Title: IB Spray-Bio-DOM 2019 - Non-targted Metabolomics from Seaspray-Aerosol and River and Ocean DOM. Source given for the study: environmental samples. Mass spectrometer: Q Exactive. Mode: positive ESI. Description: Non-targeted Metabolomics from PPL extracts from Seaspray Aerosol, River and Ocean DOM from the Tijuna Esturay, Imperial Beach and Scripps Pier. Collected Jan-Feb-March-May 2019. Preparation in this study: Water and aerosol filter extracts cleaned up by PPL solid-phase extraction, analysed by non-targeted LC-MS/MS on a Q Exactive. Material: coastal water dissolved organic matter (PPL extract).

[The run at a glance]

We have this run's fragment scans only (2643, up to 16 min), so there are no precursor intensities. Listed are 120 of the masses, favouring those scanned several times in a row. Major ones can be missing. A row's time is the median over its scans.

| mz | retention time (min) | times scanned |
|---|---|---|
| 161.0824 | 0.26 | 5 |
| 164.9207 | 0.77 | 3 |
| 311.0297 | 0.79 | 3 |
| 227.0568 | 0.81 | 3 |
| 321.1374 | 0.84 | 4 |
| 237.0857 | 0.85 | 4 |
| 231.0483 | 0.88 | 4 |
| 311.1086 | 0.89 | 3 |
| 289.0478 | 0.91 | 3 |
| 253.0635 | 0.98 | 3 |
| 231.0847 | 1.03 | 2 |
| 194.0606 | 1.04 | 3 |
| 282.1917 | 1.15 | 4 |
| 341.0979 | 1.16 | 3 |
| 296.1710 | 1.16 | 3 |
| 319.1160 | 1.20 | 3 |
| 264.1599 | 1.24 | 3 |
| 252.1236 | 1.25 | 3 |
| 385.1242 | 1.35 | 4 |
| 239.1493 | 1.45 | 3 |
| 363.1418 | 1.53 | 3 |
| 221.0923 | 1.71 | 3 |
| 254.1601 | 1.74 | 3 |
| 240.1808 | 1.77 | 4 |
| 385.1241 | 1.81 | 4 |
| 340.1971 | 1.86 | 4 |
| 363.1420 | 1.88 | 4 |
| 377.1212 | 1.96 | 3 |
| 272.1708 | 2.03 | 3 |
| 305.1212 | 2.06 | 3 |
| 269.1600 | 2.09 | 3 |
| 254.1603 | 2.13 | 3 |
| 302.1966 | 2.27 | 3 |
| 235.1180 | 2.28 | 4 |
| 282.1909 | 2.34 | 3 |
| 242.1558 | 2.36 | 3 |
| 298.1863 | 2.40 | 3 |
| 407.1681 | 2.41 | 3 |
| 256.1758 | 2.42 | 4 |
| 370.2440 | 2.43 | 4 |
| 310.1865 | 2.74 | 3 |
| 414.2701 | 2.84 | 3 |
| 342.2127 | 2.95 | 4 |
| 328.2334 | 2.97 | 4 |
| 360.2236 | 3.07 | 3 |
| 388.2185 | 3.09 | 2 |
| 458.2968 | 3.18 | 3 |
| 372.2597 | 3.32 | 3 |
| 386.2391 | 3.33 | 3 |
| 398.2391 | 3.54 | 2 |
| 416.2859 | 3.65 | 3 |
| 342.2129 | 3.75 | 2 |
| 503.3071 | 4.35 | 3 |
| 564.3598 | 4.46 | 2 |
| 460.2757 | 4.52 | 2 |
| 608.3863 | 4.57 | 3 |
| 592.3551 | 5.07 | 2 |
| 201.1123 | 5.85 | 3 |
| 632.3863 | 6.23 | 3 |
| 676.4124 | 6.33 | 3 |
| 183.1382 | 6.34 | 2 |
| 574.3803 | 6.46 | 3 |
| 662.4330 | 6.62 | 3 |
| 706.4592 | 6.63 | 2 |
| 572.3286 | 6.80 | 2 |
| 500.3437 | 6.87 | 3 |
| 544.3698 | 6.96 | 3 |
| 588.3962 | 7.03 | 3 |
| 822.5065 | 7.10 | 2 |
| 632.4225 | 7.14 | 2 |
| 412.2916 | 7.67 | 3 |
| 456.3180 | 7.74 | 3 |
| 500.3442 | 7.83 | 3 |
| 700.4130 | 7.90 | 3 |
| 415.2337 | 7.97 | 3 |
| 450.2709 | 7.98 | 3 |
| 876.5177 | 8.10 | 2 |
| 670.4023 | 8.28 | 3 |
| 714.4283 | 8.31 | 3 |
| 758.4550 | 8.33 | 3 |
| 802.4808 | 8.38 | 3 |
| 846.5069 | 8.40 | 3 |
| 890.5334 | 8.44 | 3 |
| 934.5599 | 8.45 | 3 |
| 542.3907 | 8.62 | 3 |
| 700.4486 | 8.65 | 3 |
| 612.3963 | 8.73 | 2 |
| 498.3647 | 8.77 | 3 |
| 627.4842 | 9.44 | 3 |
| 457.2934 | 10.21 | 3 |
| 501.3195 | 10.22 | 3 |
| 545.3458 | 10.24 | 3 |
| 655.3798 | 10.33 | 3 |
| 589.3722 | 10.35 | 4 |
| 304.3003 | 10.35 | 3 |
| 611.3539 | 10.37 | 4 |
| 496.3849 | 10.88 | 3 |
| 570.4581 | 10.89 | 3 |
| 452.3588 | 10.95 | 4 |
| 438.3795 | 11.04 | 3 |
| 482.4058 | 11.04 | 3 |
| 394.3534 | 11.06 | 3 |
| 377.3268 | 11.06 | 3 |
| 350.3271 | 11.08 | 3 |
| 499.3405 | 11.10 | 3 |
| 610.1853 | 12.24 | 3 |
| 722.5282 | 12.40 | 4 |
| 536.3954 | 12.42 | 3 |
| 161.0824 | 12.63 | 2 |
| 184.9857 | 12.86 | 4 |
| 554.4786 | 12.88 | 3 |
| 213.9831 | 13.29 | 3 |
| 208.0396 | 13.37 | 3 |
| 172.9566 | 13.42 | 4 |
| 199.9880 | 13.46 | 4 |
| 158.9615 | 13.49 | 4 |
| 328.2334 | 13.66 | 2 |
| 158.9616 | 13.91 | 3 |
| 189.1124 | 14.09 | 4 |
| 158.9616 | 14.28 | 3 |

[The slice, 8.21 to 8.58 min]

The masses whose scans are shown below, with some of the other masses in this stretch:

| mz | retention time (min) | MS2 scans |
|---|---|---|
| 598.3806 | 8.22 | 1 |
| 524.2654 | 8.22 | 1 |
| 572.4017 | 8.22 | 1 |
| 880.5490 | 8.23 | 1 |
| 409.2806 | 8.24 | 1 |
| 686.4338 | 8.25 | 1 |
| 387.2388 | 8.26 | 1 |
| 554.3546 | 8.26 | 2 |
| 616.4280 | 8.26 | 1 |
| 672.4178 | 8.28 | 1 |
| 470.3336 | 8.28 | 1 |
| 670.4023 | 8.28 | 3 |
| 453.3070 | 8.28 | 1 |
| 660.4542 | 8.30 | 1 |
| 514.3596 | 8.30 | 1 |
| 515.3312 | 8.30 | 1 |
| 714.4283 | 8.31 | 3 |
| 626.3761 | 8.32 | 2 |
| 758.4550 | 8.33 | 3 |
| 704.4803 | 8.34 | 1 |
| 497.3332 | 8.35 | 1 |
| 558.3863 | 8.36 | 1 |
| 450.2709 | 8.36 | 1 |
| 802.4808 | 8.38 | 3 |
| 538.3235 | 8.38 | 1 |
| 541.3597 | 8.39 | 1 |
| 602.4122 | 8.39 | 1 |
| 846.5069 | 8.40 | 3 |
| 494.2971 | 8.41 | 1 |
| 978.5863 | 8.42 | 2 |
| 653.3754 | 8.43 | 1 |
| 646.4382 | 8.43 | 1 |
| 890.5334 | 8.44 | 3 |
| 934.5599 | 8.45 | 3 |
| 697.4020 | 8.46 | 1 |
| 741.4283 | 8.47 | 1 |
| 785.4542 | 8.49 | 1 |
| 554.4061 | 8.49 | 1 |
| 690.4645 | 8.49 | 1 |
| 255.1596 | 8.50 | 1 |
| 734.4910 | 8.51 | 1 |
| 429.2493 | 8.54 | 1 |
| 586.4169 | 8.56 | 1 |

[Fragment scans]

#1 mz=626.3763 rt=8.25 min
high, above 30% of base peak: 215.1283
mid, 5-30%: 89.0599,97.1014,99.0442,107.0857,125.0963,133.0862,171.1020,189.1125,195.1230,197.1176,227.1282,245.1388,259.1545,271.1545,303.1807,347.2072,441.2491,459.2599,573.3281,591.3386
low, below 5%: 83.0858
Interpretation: Ion C29H56NO13+, likely [M+NH4]+ of C29H52O13; structure open. A better scan would help confirm this. Estimated probability 0.90.
Chance of each structure for C29H52O13 [M+NH4]+:
- O=C(O)CCCCCCCC(=O)OCCOCCOCCOCCOCCOCCOC(=O)CCCCCCC(=O)O (in silico), p=0.17
- other, p=0.83
Peaks:
- 591.3386 = C29H51O12+ loss of H2O + NH3
- 573.3281 = C29H49O11+ loss of 2 H2O + NH3
- 347.2072 = C17H31O7+
- 303.1807 = C15H27O6+
- 271.1545 = C14H23O5+
- 259.1545 = C13H23O5+
- 245.1388 = C12H21O5+
- 227.1282 = C12H19O4+
- 215.1283 = C11H19O4+
- 197.1176 = C11H17O3+
- 195.1230 = C8H19O5+
- 189.1125 = C9H17O4+
- 171.1020 = C9H15O3+
- 125.0963 = C8H13O+
- 107.0857 = C8H11+
- 99.0442 = C5H7O2+
- 97.1014 = C7H13+
- 89.0599 = C4H9O2+
- 83.0858 = C6H11+

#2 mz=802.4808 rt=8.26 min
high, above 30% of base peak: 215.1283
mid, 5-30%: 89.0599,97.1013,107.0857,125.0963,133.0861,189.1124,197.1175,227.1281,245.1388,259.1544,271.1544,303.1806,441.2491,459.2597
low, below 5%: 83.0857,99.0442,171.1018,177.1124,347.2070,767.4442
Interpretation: Small ions: 125.0963 C8H13O+, 107.0857 C8H11+, 97.1013 C7H13+, 89.0599 C4H9O2+. Formula: undetermined. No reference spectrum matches.

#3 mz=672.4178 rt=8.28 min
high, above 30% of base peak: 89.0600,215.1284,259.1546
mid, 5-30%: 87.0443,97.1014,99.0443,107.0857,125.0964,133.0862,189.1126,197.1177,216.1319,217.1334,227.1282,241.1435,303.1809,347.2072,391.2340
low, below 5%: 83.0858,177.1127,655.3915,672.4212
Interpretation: Level 4: C31H58O14 | [M+NH4]+.
Peaks:
- 672.4212 = C31H62NO14+ (precursor)
- 655.3915 = C31H59O14+ loss of NH3
- 391.2340 = C19H35O8+
- 347.2072 = C17H31O7+
- 303.1809 = C15H27O6+
- 259.1546 = C13H23O5+
- 241.1435 = C13H21O4+
- 227.1282 = C12H19O4+
- 215.1284 = C11H19O4+
- 197.1177 = C11H17O3+
- 189.1126 = C9H17O4+
- 125.0964 = C8H13O+
- 107.0857 = C8H11+
- 99.0443 = C5H7O2+
- 97.1014 = C7H13+
- 89.0600 = C4H9O2+
- 87.0443 = C4H7O2+
- 83.0858 = C6H11+

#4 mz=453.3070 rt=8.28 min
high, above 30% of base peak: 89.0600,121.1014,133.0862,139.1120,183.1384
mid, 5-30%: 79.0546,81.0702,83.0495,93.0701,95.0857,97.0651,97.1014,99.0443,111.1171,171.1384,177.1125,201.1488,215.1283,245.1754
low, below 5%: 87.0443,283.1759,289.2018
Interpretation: Ion C22H45O9+, likely [M+H]+ of C22H44O9; structure open. Estimated probability 0.97.
Peaks:
- 245.1754 = C13H25O4+
- 215.1283 = C11H19O4+
- 201.1488 = C11H21O3+
- 183.1384 = C11H19O2+
- 171.1384 = C10H19O2+
- 139.1120 = C9H15O+
- 121.1014 = C9H13+
- 111.1171 = C8H15+
- 99.0443 = C5H7O2+
- 97.1014 = C7H13+
- 97.0651 = C6H9O+
- 95.0857 = C7H11+
- 93.0701 = C7H9+
- 89.0600 = C4H9O2+
- 87.0443 = C4H7O2+
- 83.0495 = C5H7O+
- 81.0702 = C6H9+
- 79.0546 = C6H7+

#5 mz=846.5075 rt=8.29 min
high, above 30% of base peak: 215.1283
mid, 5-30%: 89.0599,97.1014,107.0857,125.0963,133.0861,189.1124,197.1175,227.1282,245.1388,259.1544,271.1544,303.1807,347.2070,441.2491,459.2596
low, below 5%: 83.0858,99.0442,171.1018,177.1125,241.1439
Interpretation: Small ions: 125.0963 C8H13O+, 107.0857 C8H11+, 97.1014 C7H13+, 89.0599 C4H9O2+. Formula: undetermined. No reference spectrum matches.

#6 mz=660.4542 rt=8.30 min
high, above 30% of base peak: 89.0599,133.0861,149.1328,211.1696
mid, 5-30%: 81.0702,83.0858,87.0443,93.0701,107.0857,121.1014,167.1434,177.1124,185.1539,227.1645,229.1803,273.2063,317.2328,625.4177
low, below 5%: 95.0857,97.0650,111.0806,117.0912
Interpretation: Ion C31H66NO13+, likely [M+NH4]+ of C31H62O13; structure open. Estimated probability 0.95.
Peaks:
- 625.4177 = C31H61O12+ loss of H2O + NH3
- 317.2328 = C17H33O5+
- 273.2063 = C15H29O4+
- 229.1803 = C13H25O3+
- 227.1645 = C13H23O3+
- 211.1696 = C13H23O2+
- 185.1539 = C11H21O2+
- 167.1434 = C11H19O+
- 149.1328 = C11H17+
- 121.1014 = C9H13+
- 117.0912 = C6H13O2+
- 111.0806 = C7H11O+
- 107.0857 = C8H11+
- 97.0650 = C6H9O+
- 95.0857 = C7H11+
- 93.0701 = C7H9+
- 89.0599 = C4H9O2+
- 87.0443 = C4H7O2+
- 83.0858 = C6H11+
- 81.0702 = C6H9+

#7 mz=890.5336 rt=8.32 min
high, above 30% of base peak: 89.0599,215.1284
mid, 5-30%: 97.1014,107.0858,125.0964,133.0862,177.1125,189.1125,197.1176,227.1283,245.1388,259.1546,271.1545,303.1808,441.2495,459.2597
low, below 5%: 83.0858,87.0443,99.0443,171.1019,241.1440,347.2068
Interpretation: Small ions: 125.0964 C8H13O+, 107.0858 C8H11+, 97.1014 C7H13+, 89.0599 C4H9O2+. Formula: undetermined. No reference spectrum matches.

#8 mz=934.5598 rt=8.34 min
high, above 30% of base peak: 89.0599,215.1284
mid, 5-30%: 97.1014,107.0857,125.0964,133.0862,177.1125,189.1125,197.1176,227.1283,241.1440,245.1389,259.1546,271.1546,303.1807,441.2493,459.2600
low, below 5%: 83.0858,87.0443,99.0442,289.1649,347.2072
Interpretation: Small ions: 125.0964 C8H13O+, 107.0857 C8H11+, 97.1014 C7H13+, 89.0599 C4H9O2+. Formula: undetermined. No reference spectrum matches.

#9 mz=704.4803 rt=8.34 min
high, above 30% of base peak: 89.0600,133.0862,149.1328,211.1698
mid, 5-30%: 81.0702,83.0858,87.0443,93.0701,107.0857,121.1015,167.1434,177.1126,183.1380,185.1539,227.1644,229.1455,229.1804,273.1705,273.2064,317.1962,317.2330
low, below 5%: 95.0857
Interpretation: Tentative composition C33H70NO14+. Estimated probability 0.55.
Peaks:
- 317.2330 = C17H33O5+
- 317.1962 = C16H29O6+
- 273.2064 = C15H29O4+
- 273.1705 = C14H25O5+
- 229.1804 = C13H25O3+
- 227.1644 = C13H23O3+
- 211.1698 = C13H23O2+
- 185.1539 = C11H21O2+
- 183.1380 = C11H19O2+
- 167.1434 = C11H19O+
- 149.1328 = C11H17+
- 121.1015 = C9H13+
- 107.0857 = C8H11+
- 95.0857 = C7H11+
- 93.0701 = C7H9+
- 89.0600 = C4H9O2+
- 87.0443 = C4H7O2+
- 83.0858 = C6H11+
- 81.0702 = C6H9+

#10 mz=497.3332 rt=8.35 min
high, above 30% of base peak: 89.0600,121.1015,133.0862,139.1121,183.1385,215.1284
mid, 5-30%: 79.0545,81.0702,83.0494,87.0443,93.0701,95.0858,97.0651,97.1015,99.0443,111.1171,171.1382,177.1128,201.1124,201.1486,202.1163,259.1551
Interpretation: Ion C24H49O10+, likely [M+H]+ of C24H48O10; structure open. Estimated probability 0.89. Likely class: Fatty Acyls.
Peaks:
- 259.1551 = C13H23O5+
- 215.1284 = C11H19O4+
- 201.1486 = C11H21O3+
- 201.1124 = C10H17O4+
- 183.1385 = C11H19O2+
- 171.1382 = C10H19O2+
- 139.1121 = C9H15O+
- 121.1015 = C9H13+
- 111.1171 = C8H15+
- 99.0443 = C5H7O2+
- 97.1015 = C7H13+
- 97.0651 = C6H9O+
- 95.0858 = C7H11+
- 93.0701 = C7H9+
- 89.0600 = C4H9O2+
- 87.0443 = C4H7O2+
- 83.0494 = C5H7O+
- 81.0702 = C6H9+
- 79.0545 = C6H7+

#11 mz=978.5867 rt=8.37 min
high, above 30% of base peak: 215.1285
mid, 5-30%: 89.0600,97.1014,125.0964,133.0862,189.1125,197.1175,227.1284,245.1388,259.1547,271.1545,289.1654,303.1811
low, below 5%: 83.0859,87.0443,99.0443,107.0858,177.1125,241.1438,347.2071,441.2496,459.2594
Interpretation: Small ions: 125.0964 C8H13O+, 97.1014 C7H13+, 89.0600 C4H9O2+. Formula: undetermined. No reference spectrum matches.

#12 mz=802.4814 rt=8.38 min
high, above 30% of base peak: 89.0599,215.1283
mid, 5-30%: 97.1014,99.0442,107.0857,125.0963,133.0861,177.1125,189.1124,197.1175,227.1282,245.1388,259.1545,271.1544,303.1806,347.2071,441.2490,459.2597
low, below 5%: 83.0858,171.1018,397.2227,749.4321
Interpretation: Ion C37H72NO17+, likely [M+NH4]+ of C37H68O17; structure open. A better scan would help confirm this. Estimated probability 0.72.
Chance of each structure for C37H68O17 [M+NH4]+:
- O=C(O)CCCCCCCC(=O)OCCOCCOCCOCCOCCOCCOCCOCCOCCOCCOC(=O)CCCCCCC(=O)O (in silico), p=0.14
- other, p=0.86
Peaks:
- 749.4321 = C37H65O15+ loss of 2 H2O + NH3
- 441.2490 = C23H37O8+
- 347.2071 = C17H31O7+
- 303.1806 = C15H27O6+
- 271.1544 = C14H23O5+
- 259.1545 = C13H23O5+
- 245.1388 = C12H21O5+
- 227.1282 = C12H19O4+
- 215.1283 = C11H19O4+
- 197.1175 = C11H17O3+
- 189.1124 = C9H17O4+
- 171.1018 = C9H15O3+
- 125.0963 = C8H13O+
- 107.0857 = C8H11+
- 99.0442 = C5H7O2+
- 97.1014 = C7H13+
- 89.0599 = C4H9O2+
- 83.0858 = C6H11+

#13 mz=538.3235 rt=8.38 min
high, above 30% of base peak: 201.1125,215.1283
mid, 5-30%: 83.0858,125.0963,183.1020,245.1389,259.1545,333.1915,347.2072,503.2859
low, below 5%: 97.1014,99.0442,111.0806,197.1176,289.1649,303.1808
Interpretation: Ion C25H48NO11+, likely [M+NH4]+ of C25H44O11; structure open. Estimated probability 0.99.
Chance of each structure for C25H44O11 [M+NH4]+:
- O=C(O)CCCCCCCC(=O)OCCOCCOCCOCCOC(=O)CCCCCCC(=O)O (in silico), p=0.15
- other, p=0.85
Peaks:
- 503.2859 = C25H43O10+ loss of H2O + NH3
- 347.2072 = C17H31O7+
- 333.1915 = C16H29O7+
- 259.1545 = C13H23O5+
- 245.1389 = C12H21O5+
- 215.1283 = C11H19O4+
- 201.1125 = C10H17O4+
- 197.1176 = C11H17O3+
- 183.1020 = C10H15O3+
- 125.0963 = C8H13O+
- 97.1014 = C7H13+
- 83.0858 = C6H11+

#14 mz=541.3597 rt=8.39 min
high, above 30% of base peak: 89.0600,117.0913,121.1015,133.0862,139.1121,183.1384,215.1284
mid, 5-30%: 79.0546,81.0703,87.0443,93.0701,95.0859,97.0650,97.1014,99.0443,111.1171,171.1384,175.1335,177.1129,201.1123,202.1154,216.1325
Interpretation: Composition C26H53O11+; not identified further. Estimated probability 0.91.
Peaks:
- 215.1284 = C11H19O4+
- 201.1123 = C10H17O4+
- 183.1384 = C11H19O2+
- 175.1335 = C9H19O3+
- 171.1384 = C10H19O2+
- 139.1121 = C9H15O+
- 121.1015 = C9H13+
- 117.0913 = C6H13O2+
- 111.1171 = C8H15+
- 99.0443 = C5H7O2+
- 97.1014 = C7H13+
- 97.0650 = C6H9O+
- 95.0859 = C7H11+
- 93.0701 = C7H9+
- 89.0600 = C4H9O2+
- 87.0443 = C4H7O2+
- 81.0703 = C6H9+
- 79.0546 = C6H7+

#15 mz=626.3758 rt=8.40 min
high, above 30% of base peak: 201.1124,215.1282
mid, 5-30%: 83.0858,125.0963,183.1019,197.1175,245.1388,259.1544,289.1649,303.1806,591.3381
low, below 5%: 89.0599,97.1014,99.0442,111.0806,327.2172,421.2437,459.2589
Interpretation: Ion C29H56NO13+, likely [M+NH4]+ of C29H52O13; structure open. Estimated probability 0.99. Likely class: Carboxylic acids and derivatives.
Chance of each structure for C29H52O13 [M+NH4]+:
- O=C(O)CCCCCCCC(=O)OCCOCCOCCOCCOCCOCCOC(=O)CCCCCCC(=O)O (in silico), p=0.21
- other, p=0.79
Peaks:
- 591.3381 = C29H51O12+ loss of H2O + NH3
- 303.1806 = C15H27O6+
- 289.1649 = C14H25O6+
- 259.1544 = C13H23O5+
- 245.1388 = C12H21O5+
- 215.1282 = C11H19O4+
- 201.1124 = C10H17O4+
- 197.1175 = C11H17O3+
- 183.1019 = C10H15O3+
- 125.0963 = C8H13O+
- 97.1014 = C7H13+
- 83.0858 = C6H11+

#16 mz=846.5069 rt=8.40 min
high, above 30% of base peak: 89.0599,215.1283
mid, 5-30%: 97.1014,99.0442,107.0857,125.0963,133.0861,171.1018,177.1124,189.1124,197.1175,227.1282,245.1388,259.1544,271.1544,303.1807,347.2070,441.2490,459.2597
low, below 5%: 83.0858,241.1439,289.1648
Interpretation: Ion C39H76NO18+, likely [M+NH4]+ of C39H72O18; structure open. A better scan would help confirm this. Estimated probability 0.73.
Chance of each structure for C39H72O18 [M+NH4]+:
- O=C(O)CCCCCCCC(=O)OCCOCCOCCOCCOCCOCCOCCOCCOCCOCCOCCOC(=O)CCCCCCC(=O)O (in silico), p=0.16
- other, p=0.84
Peaks:
- 459.2597 = C23H39O9+
- 441.2490 = C23H37O8+
- 347.2070 = C17H31O7+
- 303.1807 = C15H27O6+
- 271.1544 = C14H23O5+
- 259.1544 = C13H23O5+
- 245.1388 = C12H21O5+
- 227.1282 = C12H19O4+
- 215.1283 = C11H19O4+
- 197.1175 = C11H17O3+
- 189.1124 = C9H17O4+
- 171.1018 = C9H15O3+
- 125.0963 = C8H13O+
- 107.0857 = C8H11+
- 99.0442 = C5H7O2+
- 97.1014 = C7H13+
- 89.0599 = C4H9O2+
- 83.0858 = C6H11+

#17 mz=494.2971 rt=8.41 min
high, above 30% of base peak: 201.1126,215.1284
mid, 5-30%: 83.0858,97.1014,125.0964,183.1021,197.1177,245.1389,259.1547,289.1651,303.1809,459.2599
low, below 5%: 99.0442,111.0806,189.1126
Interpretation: Ion C23H44NO10+, likely [M+NH4]+ of C23H40O10; structure open. Estimated probability 1.00.
Chance of each structure for C23H40O10 [M+NH4]+:
- O=C(O)CCCCCCCC(=O)OCCOCCOCCOC(=O)CCCCCCC(=O)O (in silico), p=0.10
- other, p=0.90
Peaks:
- 459.2599 = C23H39O9+ loss of H2O + NH3
- 303.1809 = C15H27O6+
- 289.1651 = C14H25O6+
- 259.1547 = C13H23O5+
- 245.1389 = C12H21O5+
- 215.1284 = C11H19O4+
- 201.1126 = C10H17O4+
- 197.1177 = C11H17O3+
- 183.1021 = C10H15O3+
- 125.0964 = C8H13O+
- 99.0442 = C5H7O2+
- 97.1014 = C7H13+
- 83.0858 = C6H11+

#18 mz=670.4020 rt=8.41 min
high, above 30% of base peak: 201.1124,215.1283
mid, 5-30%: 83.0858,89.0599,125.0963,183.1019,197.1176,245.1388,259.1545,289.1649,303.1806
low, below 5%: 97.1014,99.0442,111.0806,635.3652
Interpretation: Ion C31H60NO14+, likely [M+NH4]+ of C31H56O14; structure open. Estimated probability 0.94. Likely class: Carboxylic acids and derivatives.
Chance of each structure for C31H56O14 [M+NH4]+:
- O=C(O)CCCCCCCC(=O)OCCOCCOCCOCCOCCOCCOCCOC(=O)CCCCCCC(=O)O (in silico), p=0.19
- other, p=0.81
Peaks:
- 303.1806 = C15H27O6+
- 289.1649 = C14H25O6+
- 259.1545 = C13H23O5+
- 245.1388 = C12H21O5+
- 215.1283 = C11H19O4+
- 201.1124 = C10H17O4+
- 197.1176 = C11H17O3+
- 183.1019 = C10H15O3+
- 125.0963 = C8H13O+
- 99.0442 = C5H7O2+
- 97.1014 = C7H13+
- 89.0599 = C4H9O2+
- 83.0858 = C6H11+

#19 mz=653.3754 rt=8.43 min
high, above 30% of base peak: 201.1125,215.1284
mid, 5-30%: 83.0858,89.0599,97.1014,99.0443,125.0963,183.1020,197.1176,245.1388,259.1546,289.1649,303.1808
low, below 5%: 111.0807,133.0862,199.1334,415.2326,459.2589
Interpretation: Tentative composition C29H58NaO14+. This ion alone may not settle the call. Estimated probability 0.78.
Peaks:
- 303.1808 = C15H27O6+
- 289.1649 = C14H25O6+
- 259.1546 = C13H23O5+
- 245.1388 = C12H21O5+
- 215.1284 = C11H19O4+
- 201.1125 = C10H17O4+
- 197.1176 = C11H17O3+
- 183.1020 = C10H15O3+
- 125.0963 = C8H13O+
- 99.0443 = C5H7O2+
- 97.1014 = C7H13+
- 89.0599 = C4H9O2+
- 83.0858 = C6H11+

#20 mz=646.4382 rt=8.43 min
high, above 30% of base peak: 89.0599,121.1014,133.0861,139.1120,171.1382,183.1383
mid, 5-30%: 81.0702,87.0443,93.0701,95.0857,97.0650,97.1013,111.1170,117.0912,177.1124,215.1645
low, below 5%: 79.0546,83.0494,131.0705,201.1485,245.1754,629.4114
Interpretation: Ion C30H64NO13+, likely [M+NH4]+ of C30H60O13; structure open. Estimated probability 1.00.
Peaks:
- 215.1645 = C12H23O3+
- 201.1485 = C11H21O3+
- 183.1383 = C11H19O2+
- 171.1382 = C10H19O2+
- 139.1120 = C9H15O+
- 121.1014 = C9H13+
- 117.0912 = C6H13O2+
- 111.1170 = C8H15+
- 97.1013 = C7H13+
- 97.0650 = C6H9O+
- 95.0857 = C7H11+
- 93.0701 = C7H9+
- 89.0599 = C4H9O2+
- 87.0443 = C4H7O2+
- 81.0702 = C6H9+
- 79.0546 = C6H7+

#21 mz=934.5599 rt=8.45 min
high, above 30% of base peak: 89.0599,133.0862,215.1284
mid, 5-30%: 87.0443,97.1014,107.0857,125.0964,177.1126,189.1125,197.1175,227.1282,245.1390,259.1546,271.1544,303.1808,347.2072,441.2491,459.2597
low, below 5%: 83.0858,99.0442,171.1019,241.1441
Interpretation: Small ions: 125.0964 C8H13O+, 107.0857 C8H11+, 97.1014 C7H13+, 89.0599 C4H9O2+, 87.0443 C4H7O2+. Formula: undetermined. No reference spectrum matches.

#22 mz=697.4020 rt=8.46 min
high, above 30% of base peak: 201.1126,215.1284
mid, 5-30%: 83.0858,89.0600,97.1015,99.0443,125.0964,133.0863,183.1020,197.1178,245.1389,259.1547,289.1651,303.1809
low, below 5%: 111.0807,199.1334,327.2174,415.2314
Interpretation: Formula candidates: C33H61O15+, score 0.81. The first would be C33H60O15 as [M+H]+. Under C33H61O15+: assigned product ions: 303.1809 C15H27O6+, 289.1651 C14H25O6+, 259.1547 C13H23O5+, 245.1389 C12H21O5+, 215.1284 C11H19O4+, 201.1126 C10H17O4+, 197.1178 C11H17O3+, 183.1020 C10H15O3+, 125.0964 C8H13O+, 111.0807 C7H11O+, 99.0443 C5H7O2+, 97.1015 C7H13+, 89.0600 C4H9O2+, 83.0858 C6H11+. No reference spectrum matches.

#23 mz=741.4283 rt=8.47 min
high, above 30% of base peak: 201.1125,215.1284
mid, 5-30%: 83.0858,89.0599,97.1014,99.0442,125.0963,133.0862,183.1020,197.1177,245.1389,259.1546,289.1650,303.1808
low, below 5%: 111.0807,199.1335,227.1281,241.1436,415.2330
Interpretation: Tentative composition C35H65O16+. This ion alone may not settle the call. Estimated probability 0.88.
Peaks:
- 415.2330 = C21H35O8+
- 303.1808 = C15H27O6+
- 289.1650 = C14H25O6+
- 259.1546 = C13H23O5+
- 245.1389 = C12H21O5+
- 215.1284 = C11H19O4+
- 201.1125 = C10H17O4+
- 199.1335 = C11H19O3+
- 197.1177 = C11H17O3+
- 183.1020 = C10H15O3+
- 125.0963 = C8H13O+
- 111.0807 = C7H11O+
- 99.0442 = C5H7O2+
- 97.1014 = C7H13+
- 89.0599 = C4H9O2+
- 83.0858 = C6H11+

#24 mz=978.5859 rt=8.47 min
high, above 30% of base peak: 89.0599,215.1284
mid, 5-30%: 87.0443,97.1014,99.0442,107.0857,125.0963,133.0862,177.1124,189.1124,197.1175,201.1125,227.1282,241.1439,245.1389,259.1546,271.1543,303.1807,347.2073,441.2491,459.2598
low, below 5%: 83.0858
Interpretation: Small ions: 125.0963 C8H13O+, 107.0857 C8H11+, 99.0442 C5H7O2+, 97.1014 C7H13+, 89.0599 C4H9O2+, 87.0443 C4H7O2+. Formula: undetermined. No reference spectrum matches.

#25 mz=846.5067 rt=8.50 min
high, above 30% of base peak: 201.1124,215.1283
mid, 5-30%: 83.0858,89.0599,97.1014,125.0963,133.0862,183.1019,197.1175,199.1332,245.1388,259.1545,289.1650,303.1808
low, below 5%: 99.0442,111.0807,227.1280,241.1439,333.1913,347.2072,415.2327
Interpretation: Ion C39H76NO18+, likely [M+NH4]+ of C39H72O18; structure open. Estimated probability 0.78.
Chance of each structure for C39H72O18 [M+NH4]+:
- O=C(O)CCCCCCCC(=O)OCCOCCOCCOCCOCCOCCOCCOCCOCCOCCOCCOC(=O)CCCCCCC(=O)O (in silico), p=0.22
- other, p=0.78
Peaks:
- 303.1808 = C15H27O6+
- 289.1650 = C14H25O6+
- 259.1545 = C13H23O5+
- 245.1388 = C12H21O5+
- 215.1283 = C11H19O4+
- 201.1124 = C10H17O4+
- 199.1332 = C11H19O3+
- 197.1175 = C11H17O3+
- 183.1019 = C10H15O3+
- 125.0963 = C8H13O+
- 99.0442 = C5H7O2+
- 97.1014 = C7H13+
- 89.0599 = C4H9O2+
- 83.0858 = C6H11+

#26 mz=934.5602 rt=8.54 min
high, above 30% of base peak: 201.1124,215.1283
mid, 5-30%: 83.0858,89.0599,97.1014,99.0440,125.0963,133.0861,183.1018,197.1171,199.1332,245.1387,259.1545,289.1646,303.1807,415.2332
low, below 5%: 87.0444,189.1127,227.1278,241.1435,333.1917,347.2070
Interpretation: Small ions: 125.0963 C8H13O+, 99.0440 C5H7O2+, 97.1014 C7H13+, 89.0599 C4H9O2+, 83.0858 C6H11+. Formula: undetermined. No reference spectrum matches.

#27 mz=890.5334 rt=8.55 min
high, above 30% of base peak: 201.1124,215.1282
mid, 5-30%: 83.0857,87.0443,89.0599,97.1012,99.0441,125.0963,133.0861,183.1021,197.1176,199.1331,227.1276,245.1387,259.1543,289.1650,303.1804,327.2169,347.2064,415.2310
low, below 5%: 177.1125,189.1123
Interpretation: Tentative composition C41H80NO19+. Estimated probability 0.54.
Chance of each structure for C41H76O19 [M+NH4]+:
- O=C(O)CCCCCCCC(=O)OCCOCCOCCOCCOCCOCCOCCOCCOCCOCCOCCOCCOC(=O)CCCCCCC(=O)O (in silico), p=0.13
- other, p=0.87
Peaks:
- 347.2064 = C17H31O7+
- 327.2169 = C18H31O5+
- 303.1804 = C15H27O6+
- 289.1650 = C14H25O6+
- 259.1543 = C13H23O5+
- 245.1387 = C12H21O5+
- 227.1276 = C12H19O4+
- 215.1282 = C11H19O4+
- 201.1124 = C10H17O4+
- 199.1331 = C11H19O3+
- 197.1176 = C11H17O3+
- 189.1123 = C9H17O4+
- 183.1021 = C10H15O3+
- 125.0963 = C8H13O+
- 99.0441 = C5H7O2+
- 97.1012 = C7H13+
- 89.0599 = C4H9O2+
- 87.0443 = C4H7O2+
- 83.0857 = C6H11+

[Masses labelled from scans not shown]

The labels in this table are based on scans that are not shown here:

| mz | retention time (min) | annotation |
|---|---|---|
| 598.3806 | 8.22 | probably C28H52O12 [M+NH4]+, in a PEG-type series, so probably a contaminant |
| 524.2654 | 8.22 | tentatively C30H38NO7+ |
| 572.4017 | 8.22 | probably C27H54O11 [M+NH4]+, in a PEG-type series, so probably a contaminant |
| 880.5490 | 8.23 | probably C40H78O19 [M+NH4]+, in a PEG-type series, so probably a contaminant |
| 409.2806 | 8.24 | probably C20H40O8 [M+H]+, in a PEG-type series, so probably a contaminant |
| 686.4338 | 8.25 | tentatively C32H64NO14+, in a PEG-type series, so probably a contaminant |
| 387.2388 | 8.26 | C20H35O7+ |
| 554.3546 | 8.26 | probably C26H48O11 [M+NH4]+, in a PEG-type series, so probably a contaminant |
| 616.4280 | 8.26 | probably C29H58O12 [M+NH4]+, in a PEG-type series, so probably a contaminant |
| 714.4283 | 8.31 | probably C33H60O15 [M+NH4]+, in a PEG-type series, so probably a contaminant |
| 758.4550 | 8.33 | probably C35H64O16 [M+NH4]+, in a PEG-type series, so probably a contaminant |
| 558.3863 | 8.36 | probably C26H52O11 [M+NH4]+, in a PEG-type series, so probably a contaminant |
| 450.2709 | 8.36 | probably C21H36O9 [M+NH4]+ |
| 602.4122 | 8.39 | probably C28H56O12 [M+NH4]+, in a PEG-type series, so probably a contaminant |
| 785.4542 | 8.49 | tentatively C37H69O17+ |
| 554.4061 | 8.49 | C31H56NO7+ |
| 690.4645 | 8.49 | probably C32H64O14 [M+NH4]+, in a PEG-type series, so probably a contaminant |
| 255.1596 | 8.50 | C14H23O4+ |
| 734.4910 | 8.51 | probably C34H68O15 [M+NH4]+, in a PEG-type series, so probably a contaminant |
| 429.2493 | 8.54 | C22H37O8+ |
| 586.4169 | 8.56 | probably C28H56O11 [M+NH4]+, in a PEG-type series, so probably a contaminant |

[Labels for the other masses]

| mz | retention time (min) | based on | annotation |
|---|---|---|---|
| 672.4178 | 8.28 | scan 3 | probably C31H58O14 [M+NH4]+ |
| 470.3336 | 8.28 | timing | probably [M+NH4]+ of the molecule that gives 453.3070 (C22H44O9), in a PEG-type series, so probably a contaminant |
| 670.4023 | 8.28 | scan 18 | probably C31H56O14 [M+NH4]+, in a PEG-type series, so probably a contaminant |
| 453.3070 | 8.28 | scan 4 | probably C22H44O9 [M+H]+, in a PEG-type series, so probably a contaminant |
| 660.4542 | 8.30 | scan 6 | probably C31H62O13 [M+NH4]+, in a PEG-type series, so probably a contaminant |
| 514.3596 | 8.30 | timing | probably [M+NH4]+ of the molecule that gives 497.3332 (C24H48O10), in a PEG-type series, so probably a contaminant |
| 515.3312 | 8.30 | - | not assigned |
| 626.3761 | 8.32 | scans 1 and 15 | probably C29H52O13 [M+NH4]+, in a PEG-type series, so probably a contaminant |
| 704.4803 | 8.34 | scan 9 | tentatively C33H70NO14+, in a PEG-type series, so probably a contaminant |
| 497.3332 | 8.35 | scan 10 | probably C24H48O10 [M+H]+, in a PEG-type series, so probably a contaminant |
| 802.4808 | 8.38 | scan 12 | probably C37H68O17 [M+NH4]+, in a PEG-type series, so probably a contaminant |
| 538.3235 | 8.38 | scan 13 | probably C25H44O11 [M+NH4]+ |
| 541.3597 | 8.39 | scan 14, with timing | probably [M+H]+ of the molecule that gives 558.3863 (C26H52O11), in a PEG-type series, so probably a contaminant |
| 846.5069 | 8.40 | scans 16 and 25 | probably C39H72O18 [M+NH4]+, in a PEG-type series, so probably a contaminant |
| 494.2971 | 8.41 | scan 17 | probably C23H40O10 [M+NH4]+ |
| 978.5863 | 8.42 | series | likely an ethoxylated polymer, in a series with steps of C2H4O |
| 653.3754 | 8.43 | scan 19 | tentatively C29H58NaO14+ |
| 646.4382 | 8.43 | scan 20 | probably C30H60O13 [M+NH4]+, in a PEG-type series, so probably a contaminant |
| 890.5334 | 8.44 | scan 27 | tentatively C41H80NO19+, in a PEG-type series, so probably a contaminant |
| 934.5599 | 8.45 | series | likely an ethoxylated polymer, in a series with steps of C2H4O |
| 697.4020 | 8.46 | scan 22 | not assigned |
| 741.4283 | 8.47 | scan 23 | tentatively C35H65O16+ |

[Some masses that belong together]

- At 8.28 min, 2 masses probably come from one molecule, C22H44O9, in a PEG-type series, so probably a contaminant: 453.3070 [M+H]+ and 470.3336 [M+NH4]+.
- At 8.35 min, 2 masses probably come from one molecule, C24H48O10, in a PEG-type series, so probably a contaminant: 497.3332 [M+H]+ and 514.3596 [M+NH4]+.
- At 8.36 min, 2 masses probably come from one molecule, C26H52O11, in a PEG-type series, so probably a contaminant: 558.3863 [M+NH4]+ and 541.3597 [M+H]+.